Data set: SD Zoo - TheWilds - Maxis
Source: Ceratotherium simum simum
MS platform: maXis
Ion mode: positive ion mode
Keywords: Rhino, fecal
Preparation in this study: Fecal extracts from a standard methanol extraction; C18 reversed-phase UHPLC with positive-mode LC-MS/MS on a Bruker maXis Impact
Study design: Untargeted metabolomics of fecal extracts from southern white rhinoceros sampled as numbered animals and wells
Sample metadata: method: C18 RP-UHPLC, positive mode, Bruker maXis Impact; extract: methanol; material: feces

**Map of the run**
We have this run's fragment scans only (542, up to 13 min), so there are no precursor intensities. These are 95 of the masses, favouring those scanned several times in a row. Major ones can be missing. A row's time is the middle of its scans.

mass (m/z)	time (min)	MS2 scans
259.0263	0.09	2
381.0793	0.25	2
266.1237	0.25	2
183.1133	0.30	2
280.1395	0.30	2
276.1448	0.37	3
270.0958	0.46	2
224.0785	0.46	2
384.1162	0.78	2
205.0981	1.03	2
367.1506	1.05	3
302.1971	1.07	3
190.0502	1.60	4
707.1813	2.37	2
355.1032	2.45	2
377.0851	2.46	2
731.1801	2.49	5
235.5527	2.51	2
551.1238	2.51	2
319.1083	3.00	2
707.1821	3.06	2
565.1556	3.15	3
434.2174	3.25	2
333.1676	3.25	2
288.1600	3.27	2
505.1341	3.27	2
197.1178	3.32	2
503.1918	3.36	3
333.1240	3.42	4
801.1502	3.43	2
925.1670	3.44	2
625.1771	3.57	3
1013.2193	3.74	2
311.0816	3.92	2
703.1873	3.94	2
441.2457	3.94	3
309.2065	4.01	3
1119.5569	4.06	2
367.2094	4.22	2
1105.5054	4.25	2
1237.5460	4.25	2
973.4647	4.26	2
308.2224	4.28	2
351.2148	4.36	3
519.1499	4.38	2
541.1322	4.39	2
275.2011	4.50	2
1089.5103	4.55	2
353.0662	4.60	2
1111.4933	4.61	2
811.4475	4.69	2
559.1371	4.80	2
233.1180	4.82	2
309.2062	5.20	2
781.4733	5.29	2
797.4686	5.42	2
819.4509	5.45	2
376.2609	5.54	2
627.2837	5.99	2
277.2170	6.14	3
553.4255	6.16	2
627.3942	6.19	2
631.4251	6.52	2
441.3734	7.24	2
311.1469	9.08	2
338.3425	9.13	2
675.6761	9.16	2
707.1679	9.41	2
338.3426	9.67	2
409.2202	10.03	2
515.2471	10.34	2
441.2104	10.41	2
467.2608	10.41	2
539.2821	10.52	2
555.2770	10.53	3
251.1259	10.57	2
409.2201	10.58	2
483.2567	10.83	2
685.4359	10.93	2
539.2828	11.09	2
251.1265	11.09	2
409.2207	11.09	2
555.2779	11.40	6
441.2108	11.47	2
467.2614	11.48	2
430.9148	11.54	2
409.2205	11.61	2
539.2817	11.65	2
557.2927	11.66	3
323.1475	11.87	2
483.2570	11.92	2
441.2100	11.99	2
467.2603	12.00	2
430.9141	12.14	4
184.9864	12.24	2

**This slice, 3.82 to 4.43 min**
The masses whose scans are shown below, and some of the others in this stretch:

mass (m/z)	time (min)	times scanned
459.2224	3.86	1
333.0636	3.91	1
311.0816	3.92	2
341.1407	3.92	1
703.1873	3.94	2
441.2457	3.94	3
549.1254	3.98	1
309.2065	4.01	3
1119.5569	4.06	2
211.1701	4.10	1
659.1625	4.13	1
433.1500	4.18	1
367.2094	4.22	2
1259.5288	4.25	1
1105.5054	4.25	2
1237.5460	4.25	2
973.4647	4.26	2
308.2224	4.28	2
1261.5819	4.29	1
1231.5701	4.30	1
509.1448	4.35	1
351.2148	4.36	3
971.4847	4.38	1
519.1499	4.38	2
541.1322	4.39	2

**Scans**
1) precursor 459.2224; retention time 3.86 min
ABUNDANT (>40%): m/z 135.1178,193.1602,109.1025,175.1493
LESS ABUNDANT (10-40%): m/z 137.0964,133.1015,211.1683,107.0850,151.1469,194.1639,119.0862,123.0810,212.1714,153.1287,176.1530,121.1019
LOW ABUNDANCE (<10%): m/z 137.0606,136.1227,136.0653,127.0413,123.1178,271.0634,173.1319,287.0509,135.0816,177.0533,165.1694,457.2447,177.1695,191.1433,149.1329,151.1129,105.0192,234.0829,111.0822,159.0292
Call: [M+H]+ of C22H34O10; a weak lead is CC1=CC(=O)CC(C)(C)C1CCC(C)OC1OC(COC(=O)CC(=O)O)C(O)C(O)C1O or something close to it. Class: Fatty Acyls.
Peak assignments:
  193.1602 C13H21O+
  191.1433 C13H19O+
  175.1493 C13H19+
  159.0292 C6H7O5+
  153.1287 C10H17O+
  151.1129 C10H15O+
  149.1329 C11H17+
  137.0964 C9H13O+
  137.0606 C8H9O2+
  135.1178 C10H15+
  135.0816 C9H11O+
  133.1015 C10H13+
  123.1178 C9H15+
  123.0810 C8H11O+
  121.1019 C9H13+
  119.0862 C9H11+
  109.1025 C8H13+
  105.0192 C3H5O4+

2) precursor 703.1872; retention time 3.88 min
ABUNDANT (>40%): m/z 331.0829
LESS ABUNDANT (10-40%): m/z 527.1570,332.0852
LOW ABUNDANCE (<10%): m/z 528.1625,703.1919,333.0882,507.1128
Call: Ion formula probably C33H35O17+. Class: Flavonoids.
Peak assignments:
  703.1919 C33H35O17+ precursor
  527.1570 C27H27O11+
  331.0829 C17H15O7+

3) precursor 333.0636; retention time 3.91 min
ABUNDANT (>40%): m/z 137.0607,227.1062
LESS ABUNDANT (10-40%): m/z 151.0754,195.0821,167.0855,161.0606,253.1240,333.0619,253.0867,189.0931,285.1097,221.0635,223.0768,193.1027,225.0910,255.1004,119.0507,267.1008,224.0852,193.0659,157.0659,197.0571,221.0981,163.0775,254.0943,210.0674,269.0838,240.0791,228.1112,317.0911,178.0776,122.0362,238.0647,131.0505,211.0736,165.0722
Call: Composition C12H14N4NaO4S+; not identified further. Another ion of the same compound would help confirm this.

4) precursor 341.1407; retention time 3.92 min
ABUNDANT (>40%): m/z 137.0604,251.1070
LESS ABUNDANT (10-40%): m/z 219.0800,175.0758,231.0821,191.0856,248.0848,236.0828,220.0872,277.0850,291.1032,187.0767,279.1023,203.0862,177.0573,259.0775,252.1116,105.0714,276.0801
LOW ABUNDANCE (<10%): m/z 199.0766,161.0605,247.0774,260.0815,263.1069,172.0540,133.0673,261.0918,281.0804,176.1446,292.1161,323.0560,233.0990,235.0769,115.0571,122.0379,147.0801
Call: Composition C20H21O5+; not identified further.
Candidates for C20H22O6 [M+H-H2O]+, with the chance of each:
  Dehydrodiconiferyl alcohol, COc1cc(C2Oc3c(OC)cc(C=CCO)cc3C2CO)ccc1O (9%)
  COc1cc(C2Oc3cc(C=CCO)cc(OC)c3C2CO)ccc1O (3%)
  none of these (88%)
Peak assignments:
  291.1032 C19H15O3+
  279.1023 C18H15O3+ (loss of C2H6O2)
  276.0801 C18H12O3+•
  263.1069 C18H15O2+ (loss of C2H6O3)
  261.0918 C18H13O2+
  259.0775 C18H11O2+
  251.1070 C17H15O2+ (loss of C3H6O3)
  248.0848 C17H12O2+•
  247.0774 C17H11O2+
  235.0769 C16H11O2+
  231.0821 C17H11O+
  203.0862 C16H11+
  199.0766 C13H11O2+
  191.0856 C15H11+
  187.0767 C12H11O2+
  175.0758 C11H11O2+
  161.0605 C10H9O2+
  137.0604 C8H9O2+
  105.0714 C8H9+

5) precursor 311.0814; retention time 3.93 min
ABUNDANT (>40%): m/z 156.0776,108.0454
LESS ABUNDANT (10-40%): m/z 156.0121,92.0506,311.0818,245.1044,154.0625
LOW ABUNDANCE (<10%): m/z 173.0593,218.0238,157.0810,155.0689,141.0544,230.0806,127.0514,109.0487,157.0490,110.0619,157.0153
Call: Likely Sulfadimethoxine, COc1cc(NS(=O)(=O)c2ccc(N)cc2)nc(OC)n1 (C12H14N4O4S, [M+H]+). Class: Benzene and substituted derivatives.
Candidates for C12H14N4O4S [M+H]+, with the chance of each:
  Sulfadimethoxine, COc1cc(NS(=O)(=O)c2ccc(N)cc2)nc(OC)n1 (79%)
  sulphamoprine, COc1cc(OC)nc(NS(=O)(=O)c2ccc(N)cc2)n1 (9%)
  Sulfadoxine, COc1ncnc(NS(=O)(=O)c2ccc(N)cc2)c1OC (5%)
  none of these (7%)
Peak assignments:
  311.0818 C12H15N4O4S+ precursor
  245.1044 C12H13N4O2+ (loss of H2O2S)
  218.0238 C6H8N3O4S+ (piece *S(=O)(=O)Nc1cc(OC)nc(OC)n1)
  156.0776 C6H10N3O2+ (piece *Nc1cc(OC)nc(OC)n1)
  156.0121 C6H6NO2S+ (piece *S(=O)(=O)c1ccc(N)cc1)
  154.0625 C6H8N3O2+ (piece *Nc1cc(OC)nc(OC)n1)
  127.0514 C5H7N2O2+
  108.0454 C6H6NO+
  92.0506 C6H6N+ (piece *c1ccc(N)cc1)

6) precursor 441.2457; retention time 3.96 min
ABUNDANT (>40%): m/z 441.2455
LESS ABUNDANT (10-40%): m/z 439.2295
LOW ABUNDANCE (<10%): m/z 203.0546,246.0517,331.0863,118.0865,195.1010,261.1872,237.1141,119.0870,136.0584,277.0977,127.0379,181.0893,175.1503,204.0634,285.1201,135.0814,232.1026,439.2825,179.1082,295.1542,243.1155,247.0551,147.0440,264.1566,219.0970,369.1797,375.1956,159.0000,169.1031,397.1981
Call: By mass alone: 169.1031 C13H13+, 135.0814 C9H11O+, 119.0870 C9H11+, 118.0865 C5H12NO2+.

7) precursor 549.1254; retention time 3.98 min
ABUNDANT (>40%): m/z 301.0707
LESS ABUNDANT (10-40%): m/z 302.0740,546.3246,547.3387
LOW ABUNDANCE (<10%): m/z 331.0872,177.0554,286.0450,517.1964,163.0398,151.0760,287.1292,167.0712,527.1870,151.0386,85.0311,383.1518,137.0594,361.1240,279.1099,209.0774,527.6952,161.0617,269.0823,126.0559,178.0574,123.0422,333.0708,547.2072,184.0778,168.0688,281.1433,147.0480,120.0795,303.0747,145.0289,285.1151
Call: Composition C25H25O14+; not identified further.

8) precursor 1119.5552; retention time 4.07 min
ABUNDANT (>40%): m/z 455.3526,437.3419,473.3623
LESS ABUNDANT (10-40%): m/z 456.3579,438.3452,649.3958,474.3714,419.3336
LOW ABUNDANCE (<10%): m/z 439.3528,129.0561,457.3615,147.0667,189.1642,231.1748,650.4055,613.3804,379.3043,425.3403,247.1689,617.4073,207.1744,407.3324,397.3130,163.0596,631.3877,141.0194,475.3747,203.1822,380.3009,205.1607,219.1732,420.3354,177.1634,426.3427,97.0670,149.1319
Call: Ion C54H87O24+, likely [M+H]+ of C54H86O24; structure open. Class: Prenol lipids.
Candidates for C54H86O24 [M+H]+, with the chance of each:
  CC1OC(OC2C(OC3C(OC4CCC5(C)C(CCC6(C)C5CC=C5C7CC(C)(COC8OC(CO)C(O)C(O)C8O)CC(=O)C7(C)CCC56C)C4(C)CO)OC(C(=O)O)C(O)C3O)OC(CO)C(O)C2O)C(O)C(O)C1O (18%)
  none of these (82%)
Peak assignments:
  649.3958 C36H57O10+
  631.3877 C36H55O9+
  617.4073 C36H57O8+
  474.3714 C30H50O4+•
  455.3526 C30H47O3+
  437.3419 C30H45O2+
  419.3336 C30H43O+
  407.3324 C29H43O+
  397.3130 C27H41O2+
  231.1748 C16H23O+
  205.1607 C14H21O+
  189.1642 C14H21+
  147.0667 C6H11O4+
  141.0194 C6H5O4+
  129.0561 C6H9O3+

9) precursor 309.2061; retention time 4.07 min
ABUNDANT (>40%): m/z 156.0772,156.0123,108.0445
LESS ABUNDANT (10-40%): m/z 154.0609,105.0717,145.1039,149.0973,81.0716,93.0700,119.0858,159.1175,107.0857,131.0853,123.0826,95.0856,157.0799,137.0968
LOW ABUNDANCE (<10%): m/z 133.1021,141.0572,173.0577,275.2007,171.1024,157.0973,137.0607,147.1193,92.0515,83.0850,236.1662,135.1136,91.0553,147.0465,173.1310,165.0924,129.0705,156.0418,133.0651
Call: Ion formula probably C18H29O4+. A better scan would help confirm this.

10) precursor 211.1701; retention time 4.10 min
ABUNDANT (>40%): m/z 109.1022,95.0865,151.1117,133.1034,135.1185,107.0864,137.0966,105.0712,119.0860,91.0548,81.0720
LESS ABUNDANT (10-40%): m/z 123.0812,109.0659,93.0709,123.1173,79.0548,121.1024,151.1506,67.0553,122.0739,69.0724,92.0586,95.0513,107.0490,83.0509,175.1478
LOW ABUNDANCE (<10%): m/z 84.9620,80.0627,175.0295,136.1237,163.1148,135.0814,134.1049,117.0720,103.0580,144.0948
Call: Ion C13H23O2+, likely [M+H]+ of C13H22O2; structure open.
Peak assignments:
  151.1117 C10H15O+ (loss of C3H8O)
  137.0966 C9H13O+ (loss of C4H10O)
  135.1185 C10H15+ (loss of C3H8O2)
  123.1173 C9H15+ (loss of C4H8O2)
  123.0812 C8H11O+ (loss of C5H12O)
  122.0739 C8H10O+•
  121.1024 C9H13+ (loss of C4H10O2)
  109.1022 C8H13+
  109.0659 C7H9O+
  107.0864 C8H11+
  107.0490 C7H7O+
  105.0712 C8H9+
  95.0865 C7H11+
  93.0709 C7H9+
  91.0548 C7H7+
  79.0548 C6H7+
  67.0553 C5H7+

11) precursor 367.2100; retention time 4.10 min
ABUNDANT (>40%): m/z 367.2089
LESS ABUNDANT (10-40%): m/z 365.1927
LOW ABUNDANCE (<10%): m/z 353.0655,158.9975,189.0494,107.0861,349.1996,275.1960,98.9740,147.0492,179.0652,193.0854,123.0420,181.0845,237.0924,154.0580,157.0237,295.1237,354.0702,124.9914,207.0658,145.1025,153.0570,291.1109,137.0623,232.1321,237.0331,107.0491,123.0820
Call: Precursor loses H2O to 349.1996. By mass alone: 145.1025 C11H13+, 123.0820 C8H11O+, 107.0861 C8H11+.

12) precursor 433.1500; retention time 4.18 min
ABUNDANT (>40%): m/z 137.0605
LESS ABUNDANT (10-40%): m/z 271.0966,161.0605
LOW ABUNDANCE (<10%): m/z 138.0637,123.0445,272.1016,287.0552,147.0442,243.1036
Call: Likely Medicocarpin, COc1ccc2c(c1)OC1c3ccc(OC4OC(CO)C(O)C(O)C4O)cc3OCC21 or a close isomer (C22H24O9, [M+H]+). Class: Isoflavonoids.
Peak assignments:
  271.0966 C16H15O4+
  161.0605 C10H9O2+
  137.0605 C8H9O2+
  123.0445 C7H7O2+

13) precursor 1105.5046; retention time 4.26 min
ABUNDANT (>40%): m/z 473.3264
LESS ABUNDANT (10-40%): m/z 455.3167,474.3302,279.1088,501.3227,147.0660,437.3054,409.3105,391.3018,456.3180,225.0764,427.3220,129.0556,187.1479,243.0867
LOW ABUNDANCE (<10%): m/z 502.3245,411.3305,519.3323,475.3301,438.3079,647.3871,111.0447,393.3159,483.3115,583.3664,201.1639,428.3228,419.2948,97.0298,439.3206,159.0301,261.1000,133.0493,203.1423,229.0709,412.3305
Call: [M+H]+ of C52H80O25; a weak lead is CC1OC(OC2C(OC(=O)C34CCC(C)(C)CC3C3=CCC5C6(C)CC(O)C(OC7OC(C(=O)O)C(O)C(O)C7O)C(C)(C(=O)O)C6CCC5(C)C3(C)CC4O)OCC(O)C2O)C(O)C(O)C1OC1OCC(O)C(O)C1O or something close to it. Class: Prenol lipids.
Candidates for C52H80O25 [M+H]+, with the chance of each:
  CC1OC(OC2C(OC(=O)C34CCC(C)(C)CC3C3=CCC5C6(C)CC(O)C(OC7OC(C(=O)O)C(O)C(O)C7O)C(C)(C(=O)O)C6CCC5(C)C3(C)CC4O)OCC(O)C2O)C(O)C(O)C1OC1OCC(O)C(O)C1O (26%)
  CC1OC(OC2COC(OC3C(OC(=O)C45CCC(C)(C)CC4C4=CCC6C7(C)CC(O)C(OC8OC(C(=O)O)C(O)C(O)C8O)C(C)(C(=O)O)C7CCC6(C)C4(C)CC5O)OCC(O)C3O)C(O)C2O)C(O)C(O)C1O (6%)
  none of these (68%)
Peak assignments:
  647.3871 C29H59O15+
  519.3323 C30H47O7+
  501.3227 C30H45O6+
  483.3115 C30H43O5+
  473.3264 C29H45O5+
  455.3167 C29H43O4+
  437.3054 C29H41O3+
  427.3220 C28H43O3+
  419.2948 C29H39O2+
  411.3305 C28H43O2+
  409.3105 C28H41O2+
  393.3159 C28H41O+
  391.3018 C28H39O+
  279.1088 C11H19O8+
  261.1000 C11H17O7+
  243.0867 C11H15O6+
  229.0709 C10H13O6+
  225.0764 C11H13O5+
  159.0301 C6H7O5+
  147.0660 C6H11O4+
  129.0556 C6H9O3+
  111.0447 C6H7O2+
  97.0298 C5H5O2+

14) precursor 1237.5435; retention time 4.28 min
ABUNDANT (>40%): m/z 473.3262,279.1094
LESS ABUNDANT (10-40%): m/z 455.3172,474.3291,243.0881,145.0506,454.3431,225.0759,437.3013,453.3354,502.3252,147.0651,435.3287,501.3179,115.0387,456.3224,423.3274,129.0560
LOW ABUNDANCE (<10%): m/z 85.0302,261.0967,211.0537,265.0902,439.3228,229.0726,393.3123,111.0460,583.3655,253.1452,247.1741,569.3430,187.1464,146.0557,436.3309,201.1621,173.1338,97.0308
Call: Composition C57H89O29+; not identified further. Class: Prenol lipids.
Peak assignments:
  502.3252 C37H42O+•
  501.3179 C37H41O+
  455.3172 C29H43O4+
  439.3228 C29H43O3+
  435.3287 C30H43O2+
  423.3274 C29H43O2+
  279.1094 C11H19O8+
  253.1452 C14H21O4+
  243.0881 C11H15O6+
  229.0726 C10H13O6+
  225.0759 C11H13O5+
  173.1338 C13H17+
  145.0506 C6H9O4+
  129.0560 C6H9O3+
  115.0387 C5H7O3+

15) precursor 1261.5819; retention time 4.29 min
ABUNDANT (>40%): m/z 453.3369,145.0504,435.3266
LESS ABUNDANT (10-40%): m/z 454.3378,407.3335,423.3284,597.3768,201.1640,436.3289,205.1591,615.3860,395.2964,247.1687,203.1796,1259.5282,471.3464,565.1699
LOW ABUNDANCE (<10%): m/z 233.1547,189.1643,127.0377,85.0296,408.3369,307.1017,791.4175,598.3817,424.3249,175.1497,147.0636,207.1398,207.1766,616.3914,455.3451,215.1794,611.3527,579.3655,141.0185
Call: [M+H-2H2O]+ of C60H96O30; a weak lead is Ladyginoside D, CC1(C)CCC2(C(=O)OC3OC(COC4OC(CO)C(OC5OC(CO)C(O)C(O)C5O)C(O)C4O)C(O)C(O)C3O)CCC3(C)C(=CCC4C5(C)CCC(OC6OC(C(=O)O)C(OC7OC(CO)C(O)C(O)C7O)C(O)C6O)C(C)(CO)C5CCC43C)C2C1 or something close to it.
Peak assignments:
  453.3369 C30H45O3+
  435.3266 C30H43O2+
  423.3284 C29H43O2+
  407.3335 C29H43O+
  395.2964 C27H39O2+
  233.1547 C15H21O2+
  207.1766 C14H23O+
  207.1398 C13H19O2+
  205.1591 C14H21O+
  203.1796 C15H23+
  201.1640 C15H21+
  189.1643 C14H21+
  175.1497 C13H19+
  145.0504 C6H9O4+
  141.0185 C6H5O4+
  85.0296 C4H5O2+

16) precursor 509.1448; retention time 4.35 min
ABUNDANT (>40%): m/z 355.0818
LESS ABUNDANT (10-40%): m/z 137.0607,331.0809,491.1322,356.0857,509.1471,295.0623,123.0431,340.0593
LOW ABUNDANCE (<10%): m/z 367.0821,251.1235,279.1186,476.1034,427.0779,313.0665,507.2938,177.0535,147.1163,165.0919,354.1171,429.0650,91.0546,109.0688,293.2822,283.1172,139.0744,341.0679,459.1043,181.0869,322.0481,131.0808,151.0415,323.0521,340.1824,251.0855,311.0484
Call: Ion formula probably C27H25O10+.
Candidates for C27H24O10 [M+H]+, with the chance of each:
  CCOc1cc(O)c2c(=O)c(O)c(-c3ccc4c(c3)OC(c3ccc(O)c(OC)c3)C(CO)O4)oc2c1 (9%)
  COc1cc(C2c3c(cc(OC)c(O)c3OC)-c3oc4cc(O)cc(O)c4c(=O)c3C2CO)ccc1O (6%)
  CCOc1cc(O)cc2oc(-c3ccc4c(c3)OC(c3ccc(O)c(OC)c3)C(CO)O4)c(O)c(=O)c12 (5%)
  none of these (80%)
Peak assignments:
  509.1471 C27H25O10+ precursor
  429.0650 C24H13O8+
  367.0821 C20H15O7+
  355.0818 C19H15O7+
  341.0679 C18H13O7+
  340.0593 C18H12O7+•
  295.0623 C17H11O5+
  279.1186 C22H15+
  181.0869 C10H13O3+
  165.0919 C10H13O2+
  137.0607 C8H9O2+
  91.0546 C7H7+

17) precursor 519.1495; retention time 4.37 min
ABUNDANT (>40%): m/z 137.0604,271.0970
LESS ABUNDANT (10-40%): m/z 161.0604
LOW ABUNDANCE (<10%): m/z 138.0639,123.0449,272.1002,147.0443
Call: Likely 6'-Malonyl-3-Glu Medicarpin (NMR), COc1ccc2c(c1)OC1c3ccc(OC4OC(COC(=O)CC(=O)O)C(O)C(O)C4O)cc3OCC21 or a close isomer (C25H26O12, [M+H]+). Class: Isoflavonoids.
Peak assignments:
  271.0970 C16H15O4+
  161.0604 C10H9O2+
  137.0604 C8H9O2+
  123.0449 C7H7O2+

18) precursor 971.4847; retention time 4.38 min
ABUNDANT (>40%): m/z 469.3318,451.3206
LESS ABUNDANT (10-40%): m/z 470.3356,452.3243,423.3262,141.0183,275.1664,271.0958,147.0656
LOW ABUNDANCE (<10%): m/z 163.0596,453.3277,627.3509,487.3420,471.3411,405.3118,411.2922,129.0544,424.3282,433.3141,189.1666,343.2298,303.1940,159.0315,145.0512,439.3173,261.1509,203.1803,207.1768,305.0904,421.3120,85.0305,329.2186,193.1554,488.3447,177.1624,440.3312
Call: Ion C48H75O20+, likely [M+H]+ of C48H74O20; structure open. A better scan would help confirm this.
Candidates for C48H74O20 [M+H]+, with the chance of each:
  CC1OC(OC2C(O)C(C(=O)O)OC(OC3CCC4(C)C(CCC5(C)C4CC=C4C6CC(C)(C)CCC6(C(=O)O)C(O)CC45C)C3(C)C=O)C2OC2OC(CO)C(O)C(O)C2O)C(O)C(O)C1O (17%)
  CC1OC(OC2C(OC3C(OC4CCC5(C)C(CCC6(C)C5CC=C5C7CC(C)(CO)C(O)CC78CC(OC8=O)C56C)C4(C)C)OC(C(=O)O)C(O)C3O)OC(CO)C(O)C2O)C(O)C(O)C1O (8%)
  none of these (75%)
Peak assignments:
  487.3420 C30H47O5+
  469.3318 C30H45O4+
  433.3141 C30H41O2+
  423.3262 C29H43O2+
  421.3120 C29H41O2+
  411.2922 C27H39O3+
  343.2298 C22H31O3+
  305.0904 C12H17O9+
  275.1664 C17H23O3+
  261.1509 C16H21O3+
  207.1768 C14H23O+
  203.1803 C15H23+
  147.0656 C6H11O4+
  145.0512 C6H9O4+
  141.0183 C6H5O4+

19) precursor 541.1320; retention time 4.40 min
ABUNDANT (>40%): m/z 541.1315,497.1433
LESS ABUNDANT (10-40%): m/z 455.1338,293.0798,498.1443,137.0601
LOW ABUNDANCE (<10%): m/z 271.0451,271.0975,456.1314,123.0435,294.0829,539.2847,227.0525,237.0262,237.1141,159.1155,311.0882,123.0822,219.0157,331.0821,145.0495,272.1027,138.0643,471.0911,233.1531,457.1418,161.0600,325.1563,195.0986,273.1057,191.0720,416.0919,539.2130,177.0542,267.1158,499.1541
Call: Appears at about the same time as scan 17, and the two masses fit one molecule, C25H26O12, as [M+H]+ there and [M+Na]+ here. [M+Na]+ of C25H26O12; a weak lead is 6'-Malonyl-3-Glu Medicarpin (NMR), COc1ccc2c(c1)OC1c3ccc(OC4OC(COC(=O)CC(=O)O)C(O)C(O)C4O)cc3OCC21 or something close to it. Class: Isoflavonoids.
Peak assignments:
  541.1315 C25H26NaO12+ precursor
  497.1433 C24H26NaO10+ (loss of CO2)
  455.1338 C22H24NaO9+ (loss of C3H2O3)
  293.0798 C16H14NaO4+
  271.0975 C16H15O4+
  237.1141 C13H17O4+
  237.0262 C7H9O9+
  137.0601 C8H9O2+
  123.0822 C8H11O+

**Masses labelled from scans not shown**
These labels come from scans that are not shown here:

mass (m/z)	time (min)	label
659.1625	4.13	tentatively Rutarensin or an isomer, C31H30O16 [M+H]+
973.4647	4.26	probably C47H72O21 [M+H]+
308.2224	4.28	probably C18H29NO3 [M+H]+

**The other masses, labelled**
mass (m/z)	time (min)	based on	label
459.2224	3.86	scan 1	tentatively CC1=CC(=O)CC(C)(C)C1CCC(C)OC1OC(COC(=O)CC(=O)O)C(O)C(O)C1O or an isomer, C22H34O10 [M+H]+
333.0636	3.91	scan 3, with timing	probably [M+Na]+ of the molecule that gives 311.0816 (likely Sulfadimethoxine), often an added standard
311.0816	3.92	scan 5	likely Sulfadimethoxine, C12H14N4O4S [M+H]+, often an added standard
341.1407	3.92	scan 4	C20H21O5+
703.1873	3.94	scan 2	tentatively C33H35O17+
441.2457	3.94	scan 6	no label
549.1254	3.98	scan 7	probably C25H25O14+
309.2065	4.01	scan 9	tentatively C18H29O4+
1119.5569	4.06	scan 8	probably C54H86O24 [M+H]+
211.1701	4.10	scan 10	probably C13H22O2 [M+H]+
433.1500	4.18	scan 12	likely Medicocarpin or an isomer, C22H24O9 [M+H]+
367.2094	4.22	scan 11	no label
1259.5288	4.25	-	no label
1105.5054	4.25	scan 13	tentatively CC1OC(OC2C(OC(=O)C34CCC(C)(C)CC3C3=CCC5C6(C)CC(O)C(OC7OC(C(=O)O)C(O)C(O)C7O)C(C)(C(=O)O)C6CCC5(C)C3(C)CC4O)OCC(O)C2O)C(O)C(O)C1OC1OCC(O)C(O)C1O or an isomer, C52H80O25 [M+H]+
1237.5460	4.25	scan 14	C57H89O29+
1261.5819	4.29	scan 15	tentatively Ladyginoside D or an isomer, C60H96O30 [M+H-2H2O]+
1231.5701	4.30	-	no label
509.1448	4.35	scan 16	tentatively C27H25O10+
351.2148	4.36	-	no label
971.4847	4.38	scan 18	probably C48H74O20 [M+H]+
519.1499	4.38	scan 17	likely 6'-Malonyl-3-Glu Medicarpin (NMR) or an isomer, C25H26O12 [M+H]+
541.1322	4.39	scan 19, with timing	probably [M+Na]+ of the molecule that gives 519.1499 (likely 6'-Malonyl-3-Glu Medicarpin (NMR) or an isomer)

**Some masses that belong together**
- At 3.92 min, 2 masses probably come from one molecule, likely Sulfadimethoxine (C12H14N4O4S), often an added standard: 311.0816 [M+H]+ and 333.0636 [M+Na]+.
- At 4.38 min, 2 masses probably come from one molecule, likely 6'-Malonyl-3-Glu Medicarpin (NMR) or an isomer (C25H26O12): 519.1499 [M+H]+ and 541.1322 [M+Na]+.